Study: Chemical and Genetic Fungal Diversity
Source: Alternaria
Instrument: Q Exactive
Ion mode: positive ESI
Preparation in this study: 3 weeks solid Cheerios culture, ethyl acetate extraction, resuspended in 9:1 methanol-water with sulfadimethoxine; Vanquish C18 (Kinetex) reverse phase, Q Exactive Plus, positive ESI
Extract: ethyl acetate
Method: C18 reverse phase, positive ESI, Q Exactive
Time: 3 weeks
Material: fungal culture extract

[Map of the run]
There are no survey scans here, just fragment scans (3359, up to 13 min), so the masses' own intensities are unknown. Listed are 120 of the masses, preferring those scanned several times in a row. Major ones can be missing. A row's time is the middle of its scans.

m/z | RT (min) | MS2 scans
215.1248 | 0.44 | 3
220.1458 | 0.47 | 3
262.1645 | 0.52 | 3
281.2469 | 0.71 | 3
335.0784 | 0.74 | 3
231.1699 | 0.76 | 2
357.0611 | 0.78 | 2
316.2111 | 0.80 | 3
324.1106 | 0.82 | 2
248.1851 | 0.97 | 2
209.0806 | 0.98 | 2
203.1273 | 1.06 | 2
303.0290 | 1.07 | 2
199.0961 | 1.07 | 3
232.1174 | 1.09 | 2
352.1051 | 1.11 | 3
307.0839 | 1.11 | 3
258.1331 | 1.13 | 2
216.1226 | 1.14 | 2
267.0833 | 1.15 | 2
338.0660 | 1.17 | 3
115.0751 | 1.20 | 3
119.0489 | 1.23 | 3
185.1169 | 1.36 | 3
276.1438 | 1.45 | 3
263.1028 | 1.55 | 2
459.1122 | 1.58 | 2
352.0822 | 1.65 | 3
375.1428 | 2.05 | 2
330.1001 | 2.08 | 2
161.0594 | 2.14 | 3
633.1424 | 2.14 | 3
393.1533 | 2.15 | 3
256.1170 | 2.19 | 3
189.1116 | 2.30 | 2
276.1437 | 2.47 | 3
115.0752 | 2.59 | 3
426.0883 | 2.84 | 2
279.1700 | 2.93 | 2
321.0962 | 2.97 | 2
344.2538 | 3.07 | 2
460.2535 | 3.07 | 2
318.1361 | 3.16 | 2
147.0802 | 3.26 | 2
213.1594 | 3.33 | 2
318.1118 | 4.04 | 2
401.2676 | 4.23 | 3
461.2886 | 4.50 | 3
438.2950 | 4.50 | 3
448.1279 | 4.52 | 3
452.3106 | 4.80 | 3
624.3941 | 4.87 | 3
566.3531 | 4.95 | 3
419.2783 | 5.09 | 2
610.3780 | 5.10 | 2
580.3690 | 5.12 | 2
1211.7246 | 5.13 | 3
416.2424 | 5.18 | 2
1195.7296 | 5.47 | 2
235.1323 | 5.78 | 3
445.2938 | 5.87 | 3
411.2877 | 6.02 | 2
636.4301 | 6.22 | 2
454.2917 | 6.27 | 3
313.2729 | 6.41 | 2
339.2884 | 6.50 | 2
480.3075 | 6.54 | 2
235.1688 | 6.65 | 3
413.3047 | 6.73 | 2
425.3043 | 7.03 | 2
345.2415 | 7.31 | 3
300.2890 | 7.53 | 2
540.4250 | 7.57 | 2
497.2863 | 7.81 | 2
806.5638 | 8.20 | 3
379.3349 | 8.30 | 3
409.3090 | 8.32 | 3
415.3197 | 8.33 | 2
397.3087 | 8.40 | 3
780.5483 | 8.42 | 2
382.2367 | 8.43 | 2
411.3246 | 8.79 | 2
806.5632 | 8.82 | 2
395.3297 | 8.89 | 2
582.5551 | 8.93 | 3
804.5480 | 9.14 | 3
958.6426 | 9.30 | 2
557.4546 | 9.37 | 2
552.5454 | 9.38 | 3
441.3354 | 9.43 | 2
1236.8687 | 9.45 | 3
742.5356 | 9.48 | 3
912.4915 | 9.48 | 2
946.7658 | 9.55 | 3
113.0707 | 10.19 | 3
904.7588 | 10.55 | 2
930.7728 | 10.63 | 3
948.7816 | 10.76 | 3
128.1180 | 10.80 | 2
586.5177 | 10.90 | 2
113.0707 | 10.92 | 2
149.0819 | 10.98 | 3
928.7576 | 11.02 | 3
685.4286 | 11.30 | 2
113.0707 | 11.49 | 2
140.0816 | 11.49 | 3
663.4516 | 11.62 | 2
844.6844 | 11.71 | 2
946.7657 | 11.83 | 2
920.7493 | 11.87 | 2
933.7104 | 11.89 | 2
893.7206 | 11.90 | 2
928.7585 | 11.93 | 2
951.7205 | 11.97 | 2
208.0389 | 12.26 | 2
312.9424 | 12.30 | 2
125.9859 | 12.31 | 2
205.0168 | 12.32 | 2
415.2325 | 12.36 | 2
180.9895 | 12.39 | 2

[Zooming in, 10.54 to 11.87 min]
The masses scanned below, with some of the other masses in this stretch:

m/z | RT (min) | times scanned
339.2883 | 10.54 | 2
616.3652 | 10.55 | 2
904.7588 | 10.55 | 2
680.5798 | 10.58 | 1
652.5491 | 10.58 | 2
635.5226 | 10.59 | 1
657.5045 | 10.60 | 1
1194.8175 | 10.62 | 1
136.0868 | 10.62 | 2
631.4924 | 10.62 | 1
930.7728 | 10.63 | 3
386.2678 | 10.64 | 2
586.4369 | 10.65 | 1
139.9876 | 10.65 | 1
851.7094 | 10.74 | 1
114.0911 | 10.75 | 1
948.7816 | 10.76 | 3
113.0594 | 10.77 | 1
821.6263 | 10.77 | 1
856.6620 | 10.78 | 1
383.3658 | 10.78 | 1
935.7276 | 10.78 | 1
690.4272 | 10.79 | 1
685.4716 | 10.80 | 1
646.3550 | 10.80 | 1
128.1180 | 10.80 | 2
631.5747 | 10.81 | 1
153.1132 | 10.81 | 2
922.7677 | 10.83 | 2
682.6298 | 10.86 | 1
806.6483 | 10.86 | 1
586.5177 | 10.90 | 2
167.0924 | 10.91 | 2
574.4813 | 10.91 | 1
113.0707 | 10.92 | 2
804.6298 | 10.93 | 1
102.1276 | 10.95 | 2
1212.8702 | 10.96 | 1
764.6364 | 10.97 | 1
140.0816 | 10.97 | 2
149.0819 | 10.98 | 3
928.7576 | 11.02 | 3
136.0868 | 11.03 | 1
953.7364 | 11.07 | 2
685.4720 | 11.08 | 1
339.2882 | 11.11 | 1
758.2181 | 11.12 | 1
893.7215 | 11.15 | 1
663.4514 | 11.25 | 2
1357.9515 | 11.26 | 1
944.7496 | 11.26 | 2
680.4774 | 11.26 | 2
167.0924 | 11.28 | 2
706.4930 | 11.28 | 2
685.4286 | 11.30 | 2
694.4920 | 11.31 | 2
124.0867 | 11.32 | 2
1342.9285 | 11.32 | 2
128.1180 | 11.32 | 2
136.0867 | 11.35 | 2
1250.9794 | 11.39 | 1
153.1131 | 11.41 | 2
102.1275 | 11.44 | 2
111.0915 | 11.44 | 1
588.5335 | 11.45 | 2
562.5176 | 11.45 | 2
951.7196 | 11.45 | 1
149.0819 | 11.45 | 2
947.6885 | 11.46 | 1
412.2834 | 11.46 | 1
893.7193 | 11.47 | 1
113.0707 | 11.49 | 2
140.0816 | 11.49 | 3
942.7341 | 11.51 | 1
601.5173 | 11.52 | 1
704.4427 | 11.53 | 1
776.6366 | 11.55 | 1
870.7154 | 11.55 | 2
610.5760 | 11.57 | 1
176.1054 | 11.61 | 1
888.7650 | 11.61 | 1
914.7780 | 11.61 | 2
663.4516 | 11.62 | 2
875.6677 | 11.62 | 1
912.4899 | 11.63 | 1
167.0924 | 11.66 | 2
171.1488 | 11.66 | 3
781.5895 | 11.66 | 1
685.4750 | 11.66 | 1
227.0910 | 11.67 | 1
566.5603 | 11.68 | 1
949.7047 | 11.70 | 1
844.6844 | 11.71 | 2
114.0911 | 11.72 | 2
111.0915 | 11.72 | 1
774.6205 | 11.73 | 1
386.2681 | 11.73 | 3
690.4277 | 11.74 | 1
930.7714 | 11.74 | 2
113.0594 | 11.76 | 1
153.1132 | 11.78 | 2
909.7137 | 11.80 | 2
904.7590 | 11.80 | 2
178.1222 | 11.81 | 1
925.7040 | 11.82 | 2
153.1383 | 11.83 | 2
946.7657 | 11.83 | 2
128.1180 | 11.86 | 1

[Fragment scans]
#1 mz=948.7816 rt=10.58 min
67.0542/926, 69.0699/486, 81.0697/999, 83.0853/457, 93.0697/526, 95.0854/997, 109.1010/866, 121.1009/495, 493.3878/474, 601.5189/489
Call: Ion formula probably C57H106NO9+. Another ion of the same compound would help confirm this. Confidence 0.64.
Fragment ions: 67.0542 C5H7+ | 69.0699 C5H9+ | 81.0697 C6H9+ | 83.0853 C6H11+ | 93.0697 C7H9+ | 95.0854 C7H11+ | 109.1010 C8H13+ | 121.1009 C9H13+ | 493.3878 C30H53O5+ | 601.5189 C39H69O4+

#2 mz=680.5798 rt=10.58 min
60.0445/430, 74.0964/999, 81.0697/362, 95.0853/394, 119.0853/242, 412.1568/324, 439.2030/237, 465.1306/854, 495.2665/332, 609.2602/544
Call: Ion formula C41H78NO6+; adduct and structure open. Confidence 0.92. Class: Glycerolipids. A better scan would help confirm this.
Fragment ions: 81.0697 C6H9+ | 95.0853 C7H11+ | 119.0853 C9H11+

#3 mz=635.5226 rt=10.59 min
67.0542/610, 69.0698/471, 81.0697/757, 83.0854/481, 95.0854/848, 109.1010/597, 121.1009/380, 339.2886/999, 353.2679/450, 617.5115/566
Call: Ion formula probably C39H71O6+.
Fragment ions: 67.0542 C5H7+ | 69.0698 C5H9+ | 81.0697 C6H9+ | 83.0854 C6H11+ | 95.0854 C7H11+ | 109.1010 C8H13+ | 121.1009 C9H13+ | 339.2886 C21H39O3+ | 353.2679 C21H37O4+ | 617.5115 C39H69O5+

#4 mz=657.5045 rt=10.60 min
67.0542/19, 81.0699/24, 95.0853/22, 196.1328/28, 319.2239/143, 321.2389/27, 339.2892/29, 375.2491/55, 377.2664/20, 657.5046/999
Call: Ion formula probably C39H70NaO6+.
Fragment ions: 67.0542 C5H7+ | 81.0699 C6H9+ | 95.0853 C7H11+ | 319.2239 C18H32NaO3+ | 321.2389 C18H34NaO3+ | 339.2892 C21H39O3+ | 375.2491 C21H36NaO4+ | 657.5046 precursor

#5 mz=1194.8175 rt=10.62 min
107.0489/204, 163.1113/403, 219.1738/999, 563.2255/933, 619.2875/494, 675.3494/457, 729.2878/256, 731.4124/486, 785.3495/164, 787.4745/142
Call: Likely Antioxidant 1010, CC(C)(C)c1cc(CCC(=O)OCC(COC(=O)CCc2cc(C(C)(C)C)c(O)c(C(C)(C)C)c2)(COC(=O)CCc2cc(C(C)(C)C)c(O)c(C(C)(C)C)c2)COC(=O)CCc2cc(C(C)(C)C)c(O)c(C(C)(C)C)c2)cc(C(C)(C)C)c1O (C73H108O12, [M+NH4]+). Confidence 0.84.
Fragment ions: 107.0489 C7H7O+ hydroxybenzyl | 163.1113 C11H15O+ | 219.1738 C15H23O+ | 675.3494 C40H51O9+ | 729.2878 C41H45O12+ | 731.4124 C44H59O9+ | 785.3495 C45H53O12+ | 787.4745 C48H67O9+
Possible structures for C73H108O12 [M+NH4]+ (probability): Antioxidant 1010, CC(C)(C)c1cc(CCC(=O)OCC(COC(=O)CCc2cc(C(C)(C)C)c(O)c(C(C)(C)C)c2)(COC(=O)CCc2cc(C(C)(C)C)c(O)c(C(C)(C)C)c2)COC(=O)CCc2cc(C(C)(C)C)c(O)c(C(C)(C)C)c2)cc(C(C)(C)C)c1O: 0.84 | other: 0.16

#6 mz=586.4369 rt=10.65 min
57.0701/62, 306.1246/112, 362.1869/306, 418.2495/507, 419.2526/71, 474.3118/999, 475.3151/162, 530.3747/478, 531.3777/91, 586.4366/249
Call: C36H61NO3P+; most likely C36H60NO3P as [M+H]+. No structure assigned. Confidence 0.83.
Fragment ions: 57.0701 C4H9+ | 306.1246 C16H21NO3P+ | 362.1869 C20H29NO3P+ | 418.2495 C24H37NO3P+ | 474.3118 C28H45NO3P+ | 530.3747 C32H53NO3P+ | 586.4366 precursor
Possible structures for C36H60NO3P [M+H]+ (probability): CCCCN(CCCC)P(=O)(Oc1ccc(C(C)(C)C)cc1C(C)(C)C)Oc1ccc(C(C)(C)C)cc1C(C)(C)C (in silico): 0.11 | CC(C)(C)c1cc(C(C)(C)C)c(OP(N)(=O)Oc2c(C(C)(C)C)cc(C(C)(C)C)cc2C(C)(C)C)c(C(C)(C)C)c1 (in silico): 0.03 | other: 0.86

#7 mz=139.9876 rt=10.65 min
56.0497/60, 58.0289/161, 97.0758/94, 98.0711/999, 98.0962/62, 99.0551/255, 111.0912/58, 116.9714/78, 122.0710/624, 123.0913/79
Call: No annotation.

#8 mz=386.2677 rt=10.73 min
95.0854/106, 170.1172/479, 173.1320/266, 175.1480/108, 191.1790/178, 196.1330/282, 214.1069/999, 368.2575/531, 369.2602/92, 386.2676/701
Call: C24H36NO3+; most likely C24H35NO3 as [M+H]+. No structure assigned. Confidence 0.92.
Fragment ions: 95.0854 C7H11+ | 170.1172 C9H16NO2+ | 173.1320 C13H17+ | 175.1480 C13H19+ | 191.1790 C14H23+ | 196.1330 C11H18NO2+ | 368.2575 C24H34NO2+ | 386.2676 precursor

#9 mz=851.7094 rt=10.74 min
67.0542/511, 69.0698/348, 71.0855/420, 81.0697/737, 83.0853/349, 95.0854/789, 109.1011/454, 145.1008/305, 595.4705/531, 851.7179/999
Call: Fragments with one fitting formula: 145.1008 C11H13+, 109.1011 C8H13+, 95.0854 C7H11+, 83.0853 C6H11+, 81.0697 C6H9+, 71.0855 C5H11+, 69.0698 C5H9+, 67.0542 C5H7+.

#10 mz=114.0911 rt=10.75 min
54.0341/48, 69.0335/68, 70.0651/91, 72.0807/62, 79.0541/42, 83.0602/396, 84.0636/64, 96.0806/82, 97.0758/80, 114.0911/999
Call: C6H12NO+; most likely C6H11NO as [M+H]+. No structure assigned.

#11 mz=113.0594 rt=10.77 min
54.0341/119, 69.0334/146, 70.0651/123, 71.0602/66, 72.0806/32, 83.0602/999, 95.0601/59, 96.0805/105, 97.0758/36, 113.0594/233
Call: Fragments with one fitting formula: 83.0602 C4H7N2+, 71.0602 C3H7N2+, 69.0334 C4H5O+, 54.0341 C3H4N+.

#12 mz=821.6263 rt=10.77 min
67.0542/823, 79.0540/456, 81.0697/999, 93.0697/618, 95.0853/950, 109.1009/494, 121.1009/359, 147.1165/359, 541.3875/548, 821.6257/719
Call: Fragments with one fitting formula: 147.1165 C11H15+, 121.1009 C9H13+, 109.1009 C8H13+, 95.0853 C7H11+, 93.0697 C7H9+, 81.0697 C6H9+, 79.0540 C6H7+, 67.0542 C5H7+.

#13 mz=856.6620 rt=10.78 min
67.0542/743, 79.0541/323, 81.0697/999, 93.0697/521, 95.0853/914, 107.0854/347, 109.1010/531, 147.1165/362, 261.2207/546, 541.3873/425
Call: Fragments with one fitting formula: 147.1165 C11H15+, 109.1010 C8H13+, 107.0854 C8H11+, 95.0853 C7H11+, 93.0697 C7H9+, 81.0697 C6H9+, 79.0541 C6H7+, 67.0542 C5H7+.

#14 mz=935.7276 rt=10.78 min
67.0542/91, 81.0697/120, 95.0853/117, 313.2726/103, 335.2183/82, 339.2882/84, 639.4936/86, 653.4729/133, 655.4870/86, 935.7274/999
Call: C57H100NaO8+; most likely C57H100O8 as [M+Na]+. No structure assigned. A better scan would help confirm this. Confidence 0.85.
Fragment ions: 67.0542 C5H7+ | 81.0697 C6H9+ | 95.0853 C7H11+ | 313.2726 C19H37O3+ | 335.2183 C18H32NaO4+ | 339.2882 C21H39O3+ | 639.4936 C39H68NaO5+ | 653.4729 C39H66NaO6+ | 655.4870 C39H68NaO6+ | 935.7274 precursor

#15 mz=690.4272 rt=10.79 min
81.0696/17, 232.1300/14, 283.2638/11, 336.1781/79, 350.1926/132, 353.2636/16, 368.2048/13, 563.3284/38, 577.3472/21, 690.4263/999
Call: C35H61N3NaO9+; most likely C35H61N3O9 as [M+Na]+. No structure assigned. Confidence 0.86.
Fragment ions: 81.0696 C6H9+ | 232.1300 C12H19NNaO2+ | 336.1781 C16H27NNaO5+ | 353.2636 C16H37N2O6+ | 563.3284 C28H48N2NaO8+ | 690.4263 precursor

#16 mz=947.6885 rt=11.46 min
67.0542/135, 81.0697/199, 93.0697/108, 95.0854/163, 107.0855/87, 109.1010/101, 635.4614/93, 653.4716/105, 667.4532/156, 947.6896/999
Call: Fragments with one fitting formula: 109.1010 C8H13+, 107.0855 C8H11+, 95.0854 C7H11+, 93.0697 C7H9+, 81.0697 C6H9+, 67.0542 C5H7+.

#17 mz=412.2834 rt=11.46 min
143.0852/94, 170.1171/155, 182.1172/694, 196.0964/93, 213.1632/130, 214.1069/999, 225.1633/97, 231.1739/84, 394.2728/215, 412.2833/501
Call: Ion formula C26H38NO3+; adduct and structure open. Confidence 0.99.
Fragment ions: 143.0852 C11H11+ | 170.1171 C9H16NO2+ | 182.1172 C10H16NO2+ | 196.0964 C10H14NO3+ | 213.1632 C16H21+ | 225.1633 C17H21+ | 231.1739 C16H23O+ | 394.2728 C26H36NO2+ | 412.2833 precursor

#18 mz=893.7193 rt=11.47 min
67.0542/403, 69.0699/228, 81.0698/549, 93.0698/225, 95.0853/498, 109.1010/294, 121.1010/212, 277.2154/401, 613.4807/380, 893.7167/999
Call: Ion formula probably C55H98NaO7+.
Fragment ions: 67.0542 C5H7+ | 69.0699 C5H9+ | 81.0698 C6H9+ | 93.0698 C7H9+ | 95.0853 C7H11+ | 109.1010 C8H13+ | 121.1010 C9H13+ | 277.2154 C18H29O2+ | 893.7167 precursor

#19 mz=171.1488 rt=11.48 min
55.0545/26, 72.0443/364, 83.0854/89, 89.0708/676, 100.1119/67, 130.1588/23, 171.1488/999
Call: C9H19N2O+; most likely C9H18N2O as [M+H]+. No structure assigned. Confidence 0.90.
Fragment ions: 72.0443 C3H6NO+ | 83.0854 C6H11+ | 89.0708 C3H9N2O+ | 100.1119 C6H14N+ | 171.1488 precursor
Possible structures for C9H18N2O [M+H]+ (probability): 3-Cyclohexyl-1,1-dimethylurea, CN(C)C(=O)NC1CCCCC1: 0.28 | other: 0.72

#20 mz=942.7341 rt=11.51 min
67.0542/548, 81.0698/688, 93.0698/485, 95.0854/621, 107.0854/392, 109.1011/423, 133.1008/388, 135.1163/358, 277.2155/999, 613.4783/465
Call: Fragments with one fitting formula: 135.1163 C10H15+, 133.1008 C10H13+, 109.1011 C8H13+, 107.0854 C8H11+, 95.0854 C7H11+, 93.0698 C7H9+, 81.0698 C6H9+, 67.0542 C5H7+.

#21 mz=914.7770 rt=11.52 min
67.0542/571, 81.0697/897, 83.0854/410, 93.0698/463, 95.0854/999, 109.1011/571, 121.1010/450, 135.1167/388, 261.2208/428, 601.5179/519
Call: C57H104NO7+; most likely C57H100O7 as [M+NH4]+. No structure assigned. Confidence 0.95.
Fragment ions: 67.0542 C5H7+ | 81.0697 C6H9+ | 83.0854 C6H11+ | 93.0698 C7H9+ | 95.0854 C7H11+ | 109.1011 C8H13+ | 121.1010 C9H13+ | 135.1167 C10H15+ | 261.2208 C18H29O+ | 601.5179 C39H69O4+

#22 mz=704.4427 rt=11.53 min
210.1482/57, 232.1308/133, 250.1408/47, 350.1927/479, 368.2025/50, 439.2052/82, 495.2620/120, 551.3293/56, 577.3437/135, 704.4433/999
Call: C36H63N3NaO9+; most likely C36H63N3O9 as [M+Na]+. No structure assigned. Confidence 0.94.
Fragment ions: 210.1482 C12H20NO2+ | 232.1308 C12H19NNaO2+ | 250.1408 C12H21NNaO3+ | 551.3293 C27H48N2NaO8+ | 577.3437 C29H50N2NaO8+ | 704.4433 precursor
Possible structures for C36H63N3O9 [M+Na]+ (probability): Enniatin A, CCC(C)C1C(=O)OC(C(C)C)C(=O)N(C)C(C(C)CC)C(=O)OC(C(C)C)C(=O)N(C)C(C(C)CC)C(=O)OC(C(C)C)C(=O)N1C: 0.22 | Enniatin A2, CCC(C)C1C(=O)OC(C(C)C)C(=O)N(C)C(C(C)CC)C(=O)OC(C(C)C)C(=O)N(C)C(CC(C)C)C(=O)OC(C(C)C)C(=O)N1C: 0.07 | Enniatin C, CC(C)CC1C(=O)OC(C(C)C)C(=O)N(C)C(CC(C)C)C(=O)OC(C(C)C)C(=O)N(C)C(CC(C)C)C(=O)OC(C(C)C)C(=O)N1C: 0.05 | CCCCC1C(=O)OC(C(C)C)C(=O)N(C)C(C(C)CC)C(=O)OC(C(C)C)C(=O)N(C)C(C(C)CC)C(=O)OC(C(C)C)C(=O)N1C (in silico): 0.03 | other: 0.63

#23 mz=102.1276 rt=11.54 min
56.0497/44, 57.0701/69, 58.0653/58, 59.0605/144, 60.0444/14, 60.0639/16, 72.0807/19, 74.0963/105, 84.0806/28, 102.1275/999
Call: Ion formula C6H16N+; adduct and structure open. Confidence 1.00.
Fragment ions: 57.0701 C4H9+ | 58.0653 C3H8N+ | 72.0807 C4H10N+ | 74.0963 C4H12N+ | 102.1275 precursor

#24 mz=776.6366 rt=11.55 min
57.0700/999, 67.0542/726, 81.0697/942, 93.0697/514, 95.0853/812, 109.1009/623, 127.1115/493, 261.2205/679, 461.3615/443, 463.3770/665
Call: Fragments with one fitting formula: 127.1115 C8H15O+, 109.1009 C8H13+, 95.0853 C7H11+, 93.0697 C7H9+, 81.0697 C6H9+, 67.0542 C5H7+, 57.0700 C4H9+.

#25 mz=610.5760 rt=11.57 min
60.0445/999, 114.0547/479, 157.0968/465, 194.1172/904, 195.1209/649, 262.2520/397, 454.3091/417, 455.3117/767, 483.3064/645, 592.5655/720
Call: C38H76NO4+; most likely C38H75NO4 as [M+H]+. No structure assigned. A better scan would help confirm this. Confidence 0.87.
Fragment ions: 60.0445 C2H6NO+ | 114.0547 C5H8NO2+ | 194.1172 C11H16NO2+ | 262.2520 C18H32N+ | 592.5655 C38H74NO3+

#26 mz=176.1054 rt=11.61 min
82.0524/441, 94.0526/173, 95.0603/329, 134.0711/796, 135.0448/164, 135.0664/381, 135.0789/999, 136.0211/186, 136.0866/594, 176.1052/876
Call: Fragments with one fitting formula: 136.0866 C7H10N3+, 135.0664 C6H7N4+, 134.0711 C7H8N3+.

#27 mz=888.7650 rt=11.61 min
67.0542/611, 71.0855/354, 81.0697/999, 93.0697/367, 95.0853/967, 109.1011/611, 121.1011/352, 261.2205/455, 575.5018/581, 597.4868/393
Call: Ion formula probably C55H102NO7+.
Fragment ions: 67.0542 C5H7+ | 71.0855 C5H11+ | 81.0697 C6H9+ | 93.0697 C7H9+ | 95.0853 C7H11+ | 109.1011 C8H13+ | 121.1011 C9H13+ | 261.2205 C18H29O+ | 575.5018 C37H67O4+

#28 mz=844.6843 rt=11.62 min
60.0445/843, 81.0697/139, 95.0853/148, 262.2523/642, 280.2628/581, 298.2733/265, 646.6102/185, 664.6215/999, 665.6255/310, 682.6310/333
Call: A weak lead: HexCer 42:1;O4, C48H93NO10, [M+H]+. Confidence 0.63.
Fragment ions: 60.0445 C2H6NO+ | 81.0697 C6H9+ | 95.0853 C7H11+ | 262.2523 C18H32N+ | 280.2628 C18H34NO+ | 298.2733 C18H36NO2+ | 646.6102 C42H80NO3+ | 664.6215 C42H82NO4+ | 682.6310 C42H84NO5+

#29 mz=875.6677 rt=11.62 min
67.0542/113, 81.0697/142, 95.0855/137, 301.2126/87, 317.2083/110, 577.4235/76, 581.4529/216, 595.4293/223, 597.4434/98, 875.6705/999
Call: Fragments with one fitting formula: 95.0855 C7H11+, 81.0697 C6H9+, 67.0542 C5H7+.

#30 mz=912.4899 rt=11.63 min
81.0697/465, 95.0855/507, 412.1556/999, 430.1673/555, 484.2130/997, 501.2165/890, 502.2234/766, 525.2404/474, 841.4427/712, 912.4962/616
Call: Fragments with one fitting formula: 95.0855 C7H11+, 81.0697 C6H9+.

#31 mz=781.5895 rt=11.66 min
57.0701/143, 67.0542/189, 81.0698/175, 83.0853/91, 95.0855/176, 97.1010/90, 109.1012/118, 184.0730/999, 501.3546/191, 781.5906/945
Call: Fragments with one fitting formula: 109.1012 C8H13+, 97.1010 C7H13+, 95.0855 C7H11+, 83.0853 C6H11+, 81.0698 C6H9+, 67.0542 C5H7+, 57.0701 C4H9+.

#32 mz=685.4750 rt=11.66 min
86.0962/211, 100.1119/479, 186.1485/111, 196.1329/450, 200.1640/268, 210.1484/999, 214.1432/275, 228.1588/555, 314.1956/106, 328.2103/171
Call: C35H65N4O9+; most likely C35H61N3O9 as [M+NH4]+. No structure assigned. Confidence 0.99.
Fragment ions: 86.0962 C5H12N+ | 100.1119 C6H14N+ | 186.1485 C10H20NO2+ | 196.1329 C11H18NO2+ | 200.1640 C11H22NO2+ | 210.1484 C12H20NO2+ | 214.1432 C11H20NO3+ | 228.1588 C12H22NO3+ | 314.1956 C16H28NO5+ | 328.2103 C17H30NO5+
Possible structures for C35H61N3O9 [M+NH4]+ (probability): Enniatin A1, CCC(C)C1C(=O)OC(C(C)C)C(=O)N(C)C(C(C)CC)C(=O)OC(C(C)C)C(=O)N(C)C(C(C)C)C(=O)OC(C(C)C)C(=O)N1C: 0.10 | CCC(C)C1C(=O)OC(C(C)C)C(=O)N(C)C(CC(C)C)C(=O)OC(C(C)C)C(=O)N(C)C(C(C)C)C(=O)OC(C(C)C)C(=O)N1C: 0.03 | other: 0.87

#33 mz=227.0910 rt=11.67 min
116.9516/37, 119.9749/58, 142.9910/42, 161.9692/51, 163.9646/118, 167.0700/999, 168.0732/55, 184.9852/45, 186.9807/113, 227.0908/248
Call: C11H15O5+; most likely C11H14O5 as [M+H]+. No structure assigned. Confidence 0.81.
Fragment ions: 167.0700 C9H11O3+ | 227.0908 precursor

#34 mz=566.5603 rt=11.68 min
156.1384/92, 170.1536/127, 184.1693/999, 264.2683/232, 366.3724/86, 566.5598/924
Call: C35H72N3O2+; most likely C35H71N3O2 as [M+H]+. No structure assigned. Confidence 0.85.
Fragment ions: 156.1384 C9H18NO+ | 170.1536 C10H20NO+ | 184.1693 C11H22NO+ | 264.2683 C18H34N+ | 366.3724 C24H48NO+ | 566.5598 precursor
Possible structures for C35H71N3O2 [M+H]+ (probability): CCCCCCCCCCCCCCCCCCCC(=O)NCCCCNCCCNC(=O)CCCCCCC (in silico): 0.14 | other: 0.86

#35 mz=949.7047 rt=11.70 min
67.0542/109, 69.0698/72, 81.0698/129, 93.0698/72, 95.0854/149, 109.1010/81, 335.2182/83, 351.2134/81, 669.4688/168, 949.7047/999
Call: Fragments with one fitting formula: 109.1010 C8H13+, 95.0854 C7H11+, 93.0698 C7H9+, 81.0698 C6H9+, 69.0698 C5H9+, 67.0542 C5H7+.

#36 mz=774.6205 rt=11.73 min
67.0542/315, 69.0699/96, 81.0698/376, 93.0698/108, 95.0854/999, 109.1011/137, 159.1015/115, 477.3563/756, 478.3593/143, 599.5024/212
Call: C47H84NO7+; most likely C47H80O7 as [M+NH4]+. No structure assigned. Confidence 0.76.
Fragment ions: 67.0542 C5H7+ | 69.0699 C5H9+ | 81.0698 C6H9+ | 93.0698 C7H9+ | 95.0854 C7H11+ | 109.1011 C8H13+ | 159.1015 C8H15O3+ | 477.3563 C29H49O5+ | 599.5024 C39H67O4+

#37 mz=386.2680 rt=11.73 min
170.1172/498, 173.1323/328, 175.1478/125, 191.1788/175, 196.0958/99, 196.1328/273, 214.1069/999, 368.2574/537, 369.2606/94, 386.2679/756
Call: C24H36NO3+; most likely C24H35NO3 as [M+H]+. No structure assigned. Confidence 0.92.
Fragment ions: 170.1172 C9H16NO2+ | 173.1323 C13H17+ | 175.1478 C13H19+ | 191.1788 C14H23+ | 196.0958 C10H14NO3+ | 196.1328 C11H18NO2+ | 368.2574 C24H34NO2+ | 386.2679 precursor

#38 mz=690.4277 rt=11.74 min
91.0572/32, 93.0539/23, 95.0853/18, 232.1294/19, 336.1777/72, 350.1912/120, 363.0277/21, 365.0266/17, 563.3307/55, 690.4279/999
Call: Appears at about the same time as scan 32, and together they fit one molecule, C35H61N3O9, as [M+NH4]+ there and [M+Na]+ here. The ion is then C35H61N3NaO9+.
Fragment ions: 93.0539 C3H9O3+ | 95.0853 C7H11+ | 336.1777 C16H27NNaO5+ | 350.1912 C14H28N3O7+ | 690.4279 precursor
Possible structures for C35H61N3O9 [M+Na]+ (probability): Enniatin A1, CCC(C)C1C(=O)OC(C(C)C)C(=O)N(C)C(C(C)CC)C(=O)OC(C(C)C)C(=O)N(C)C(C(C)C)C(=O)OC(C(C)C)C(=O)N1C: 0.25 | CCC(C)C1C(=O)OC(C(C)C)C(=O)N(C)C(CC(C)C)C(=O)OC(C(C)C)C(=O)N(C)C(C(C)C)C(=O)OC(C(C)C)C(=O)N1C: 0.19 | CCC(C)C1OC(=O)C(C(C)C)N(C)C(=O)C(C(C)C)OC(=O)C(CC(C)C)N(C)C(=O)C(C(C)C)OC(=O)C(C(C)C)N(C)C1=O: 0.07 | CCC(C)C1NC(=O)C(C(C)C)OC(=O)C(C(C)CC)N(C)C(=O)C(C(C)C)OC(=O)C(C(C)CC)N(C)C(=O)C(C(C)C)OC1=O (in silico): 0.03 | other: 0.46

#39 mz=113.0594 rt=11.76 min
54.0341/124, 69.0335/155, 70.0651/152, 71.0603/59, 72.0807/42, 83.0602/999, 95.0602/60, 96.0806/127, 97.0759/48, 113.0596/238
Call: Fragments with one fitting formula: 83.0602 C4H7N2+, 71.0603 C3H7N2+, 69.0335 C4H5O+, 54.0341 C3H4N+.

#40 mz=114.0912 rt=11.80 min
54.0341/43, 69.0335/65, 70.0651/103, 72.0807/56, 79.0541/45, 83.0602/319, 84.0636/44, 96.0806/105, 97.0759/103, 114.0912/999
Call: C6H12NO+; most likely C6H11NO as [M+H]+. No structure assigned. Confidence 0.80.
Fragment ions: 54.0341 C3H4N+ | 69.0335 C4H5O+ | 70.0651 C4H8N+ | 72.0807 C4H10N+ | 79.0541 C6H7+ | 96.0806 C6H10N+ | 114.0912 precursor
Possible structures for C6H11NO [M+H]+ (probability): Caprolactam, OC1=NCCCCC1: 0.41 | 3-iminohexan-2-one, CCCC(=N)C(C)=O: 0.04 | other: 0.55

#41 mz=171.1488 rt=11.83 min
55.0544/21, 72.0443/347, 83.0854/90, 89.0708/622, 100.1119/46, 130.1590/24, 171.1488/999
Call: C9H19N2O+; most likely C9H18N2O as [M+H]+. No structure assigned. Confidence 0.90.
Fragment ions: 72.0443 C3H6NO+ | 83.0854 C6H11+ | 89.0708 C3H9N2O+ | 100.1119 C6H14N+ | 171.1488 precursor
Possible structures for C9H18N2O [M+H]+ (probability): 3-Cyclohexyl-1,1-dimethylurea, CN(C)C(=O)NC1CCCCC1: 0.28 | other: 0.72

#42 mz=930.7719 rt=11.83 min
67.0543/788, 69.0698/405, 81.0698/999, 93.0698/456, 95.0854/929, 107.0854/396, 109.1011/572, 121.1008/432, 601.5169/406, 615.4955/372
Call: C57H104NO8+; most likely C57H100O8 as [M+NH4]+. No structure assigned. Confidence 0.87.
Fragment ions: 67.0543 C5H7+ | 69.0698 C5H9+ | 81.0698 C6H9+ | 93.0698 C7H9+ | 95.0854 C7H11+ | 107.0854 C8H11+ | 109.1011 C8H13+ | 121.1008 C9H13+ | 601.5169 C39H69O4+ | 615.4955 C39H67O5+

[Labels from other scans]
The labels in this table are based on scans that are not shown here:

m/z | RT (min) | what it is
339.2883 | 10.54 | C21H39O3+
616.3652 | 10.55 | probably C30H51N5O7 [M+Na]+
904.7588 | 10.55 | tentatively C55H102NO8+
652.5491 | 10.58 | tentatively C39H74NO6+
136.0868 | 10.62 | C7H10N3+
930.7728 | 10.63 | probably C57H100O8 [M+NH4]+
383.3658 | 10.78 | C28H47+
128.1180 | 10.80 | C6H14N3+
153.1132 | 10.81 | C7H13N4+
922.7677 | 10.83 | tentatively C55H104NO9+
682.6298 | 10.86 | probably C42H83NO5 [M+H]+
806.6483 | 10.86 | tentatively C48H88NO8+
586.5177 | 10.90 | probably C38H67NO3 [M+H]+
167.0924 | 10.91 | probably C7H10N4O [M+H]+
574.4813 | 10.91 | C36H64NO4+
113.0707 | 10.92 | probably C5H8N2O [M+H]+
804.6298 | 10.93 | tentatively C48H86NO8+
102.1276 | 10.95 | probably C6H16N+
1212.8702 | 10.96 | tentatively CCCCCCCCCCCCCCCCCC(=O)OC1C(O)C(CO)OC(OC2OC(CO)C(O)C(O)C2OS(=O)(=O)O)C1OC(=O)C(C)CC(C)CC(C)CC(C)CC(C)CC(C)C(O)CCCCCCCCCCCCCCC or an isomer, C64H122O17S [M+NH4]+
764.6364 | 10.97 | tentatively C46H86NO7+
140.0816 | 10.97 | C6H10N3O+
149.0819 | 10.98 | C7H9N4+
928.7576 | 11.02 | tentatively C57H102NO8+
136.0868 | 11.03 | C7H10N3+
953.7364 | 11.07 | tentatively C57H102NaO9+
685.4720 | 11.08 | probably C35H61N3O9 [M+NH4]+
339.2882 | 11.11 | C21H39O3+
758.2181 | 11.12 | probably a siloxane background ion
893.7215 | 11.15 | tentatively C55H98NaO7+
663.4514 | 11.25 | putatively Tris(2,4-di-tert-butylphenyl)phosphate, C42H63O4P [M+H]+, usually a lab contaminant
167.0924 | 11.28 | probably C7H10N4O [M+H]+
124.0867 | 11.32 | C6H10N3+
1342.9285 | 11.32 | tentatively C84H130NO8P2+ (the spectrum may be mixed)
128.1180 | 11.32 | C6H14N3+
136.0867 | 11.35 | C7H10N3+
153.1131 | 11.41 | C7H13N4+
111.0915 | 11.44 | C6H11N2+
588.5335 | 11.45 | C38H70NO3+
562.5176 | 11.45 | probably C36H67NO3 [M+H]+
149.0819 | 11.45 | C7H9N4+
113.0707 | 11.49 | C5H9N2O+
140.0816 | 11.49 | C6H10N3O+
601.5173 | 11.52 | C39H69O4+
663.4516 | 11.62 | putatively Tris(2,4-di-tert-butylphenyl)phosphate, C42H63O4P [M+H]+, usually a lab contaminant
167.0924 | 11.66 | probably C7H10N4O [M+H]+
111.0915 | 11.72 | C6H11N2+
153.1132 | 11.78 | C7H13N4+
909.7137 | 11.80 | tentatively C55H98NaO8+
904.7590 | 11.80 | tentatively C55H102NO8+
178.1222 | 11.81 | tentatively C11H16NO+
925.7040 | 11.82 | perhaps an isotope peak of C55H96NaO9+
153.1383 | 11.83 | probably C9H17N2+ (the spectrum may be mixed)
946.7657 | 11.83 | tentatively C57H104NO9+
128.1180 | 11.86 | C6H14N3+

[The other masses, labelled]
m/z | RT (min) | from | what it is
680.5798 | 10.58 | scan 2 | probably C41H78NO6+
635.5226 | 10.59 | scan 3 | tentatively C39H71O6+
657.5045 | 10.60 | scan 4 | tentatively C39H70NaO6+
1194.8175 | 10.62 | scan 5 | likely Antioxidant 1010, C73H108O12 [M+NH4]+, usually a lab contaminant
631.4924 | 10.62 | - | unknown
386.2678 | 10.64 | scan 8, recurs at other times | probably C24H35NO3 [M+H]+ (perhaps background, or a peak's tail)
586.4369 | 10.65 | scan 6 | probably C36H60NO3P [M+H]+
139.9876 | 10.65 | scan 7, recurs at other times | unknown (perhaps background, or a peak's tail)
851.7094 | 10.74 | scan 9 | unknown
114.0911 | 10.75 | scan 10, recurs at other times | probably C6H11NO [M+H]+ (perhaps background, or a peak's tail)
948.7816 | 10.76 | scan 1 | tentatively C57H106NO9+
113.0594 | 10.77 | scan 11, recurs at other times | unknown (perhaps background, or a peak's tail)
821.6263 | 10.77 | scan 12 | unknown
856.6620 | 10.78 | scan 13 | unknown
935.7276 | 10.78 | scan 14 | probably C57H100O8 [M+Na]+
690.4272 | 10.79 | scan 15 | probably C35H61N3O9 [M+Na]+
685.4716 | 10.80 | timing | probably [M+NH4]+ of the molecule that gives 690.4272 (C35H61N3O9)
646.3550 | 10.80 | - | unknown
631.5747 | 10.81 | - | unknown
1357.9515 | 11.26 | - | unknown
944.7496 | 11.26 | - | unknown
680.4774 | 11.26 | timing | probably [M+NH4]+ of the molecule that gives 663.4514 (putatively Tris(2,4-di-tert-butylphenyl)phosphate), usually a lab contaminant
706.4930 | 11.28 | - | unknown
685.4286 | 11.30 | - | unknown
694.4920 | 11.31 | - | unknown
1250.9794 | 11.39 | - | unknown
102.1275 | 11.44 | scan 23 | C6H16N+
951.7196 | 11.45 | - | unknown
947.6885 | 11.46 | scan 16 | unknown
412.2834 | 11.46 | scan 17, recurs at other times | C26H38NO3+ (perhaps background, or a peak's tail)
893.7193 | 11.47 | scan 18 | tentatively C55H98NaO7+
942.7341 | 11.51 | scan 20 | unknown
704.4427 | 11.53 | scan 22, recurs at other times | probably C36H63N3O9 [M+Na]+ (perhaps background, or a peak's tail)
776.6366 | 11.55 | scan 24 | unknown
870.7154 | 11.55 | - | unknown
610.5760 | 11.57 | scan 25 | probably C38H75NO4 [M+H]+
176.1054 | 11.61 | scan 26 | unknown
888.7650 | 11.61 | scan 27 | tentatively C55H102NO7+
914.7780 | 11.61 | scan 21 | probably C57H100O7 [M+NH4]+
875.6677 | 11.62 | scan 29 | unknown
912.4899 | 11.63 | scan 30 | unknown
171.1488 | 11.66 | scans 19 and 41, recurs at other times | probably C9H18N2O [M+H]+ (perhaps background, or a peak's tail)
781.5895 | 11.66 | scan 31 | unknown
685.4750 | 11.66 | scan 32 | probably C35H61N3O9 [M+NH4]+
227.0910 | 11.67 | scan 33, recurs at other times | probably C11H14O5 [M+H]+ (perhaps background, or a peak's tail)
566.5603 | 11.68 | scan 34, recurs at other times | probably C35H71N3O2 [M+H]+ (perhaps background, or a peak's tail)
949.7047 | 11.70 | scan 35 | unknown
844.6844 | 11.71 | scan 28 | tentatively HexCer 42:1;O4, C48H93NO10 [M+H]+
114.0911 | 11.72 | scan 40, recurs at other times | probably C6H11NO [M+H]+ (perhaps background, or a peak's tail)
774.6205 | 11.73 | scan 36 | probably C47H80O7 [M+NH4]+
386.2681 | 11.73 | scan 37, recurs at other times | probably C24H35NO3 [M+H]+ (perhaps background, or a peak's tail)
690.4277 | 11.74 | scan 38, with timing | probably [M+Na]+ of the molecule that gives 685.4750 (C35H61N3O9)
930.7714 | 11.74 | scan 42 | probably C57H100O8 [M+NH4]+
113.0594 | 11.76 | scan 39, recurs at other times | unknown (perhaps background, or a peak's tail)

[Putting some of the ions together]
- At 10.79 min, 2 masses probably come from one molecule, C35H61N3O9: 690.4272 [M+Na]+ and 685.4716 [M+NH4]+.
- At 11.25 min, 2 masses probably come from one molecule, putatively Tris(2,4-di-tert-butylphenyl)phosphate (C42H63O4P), usually a lab contaminant: 663.4514 [M+H]+ and 680.4774 [M+NH4]+.
- At 11.66 min, 2 masses probably come from one molecule, C35H61N3O9: 685.4750 [M+NH4]+ and 690.4277 [M+Na]+.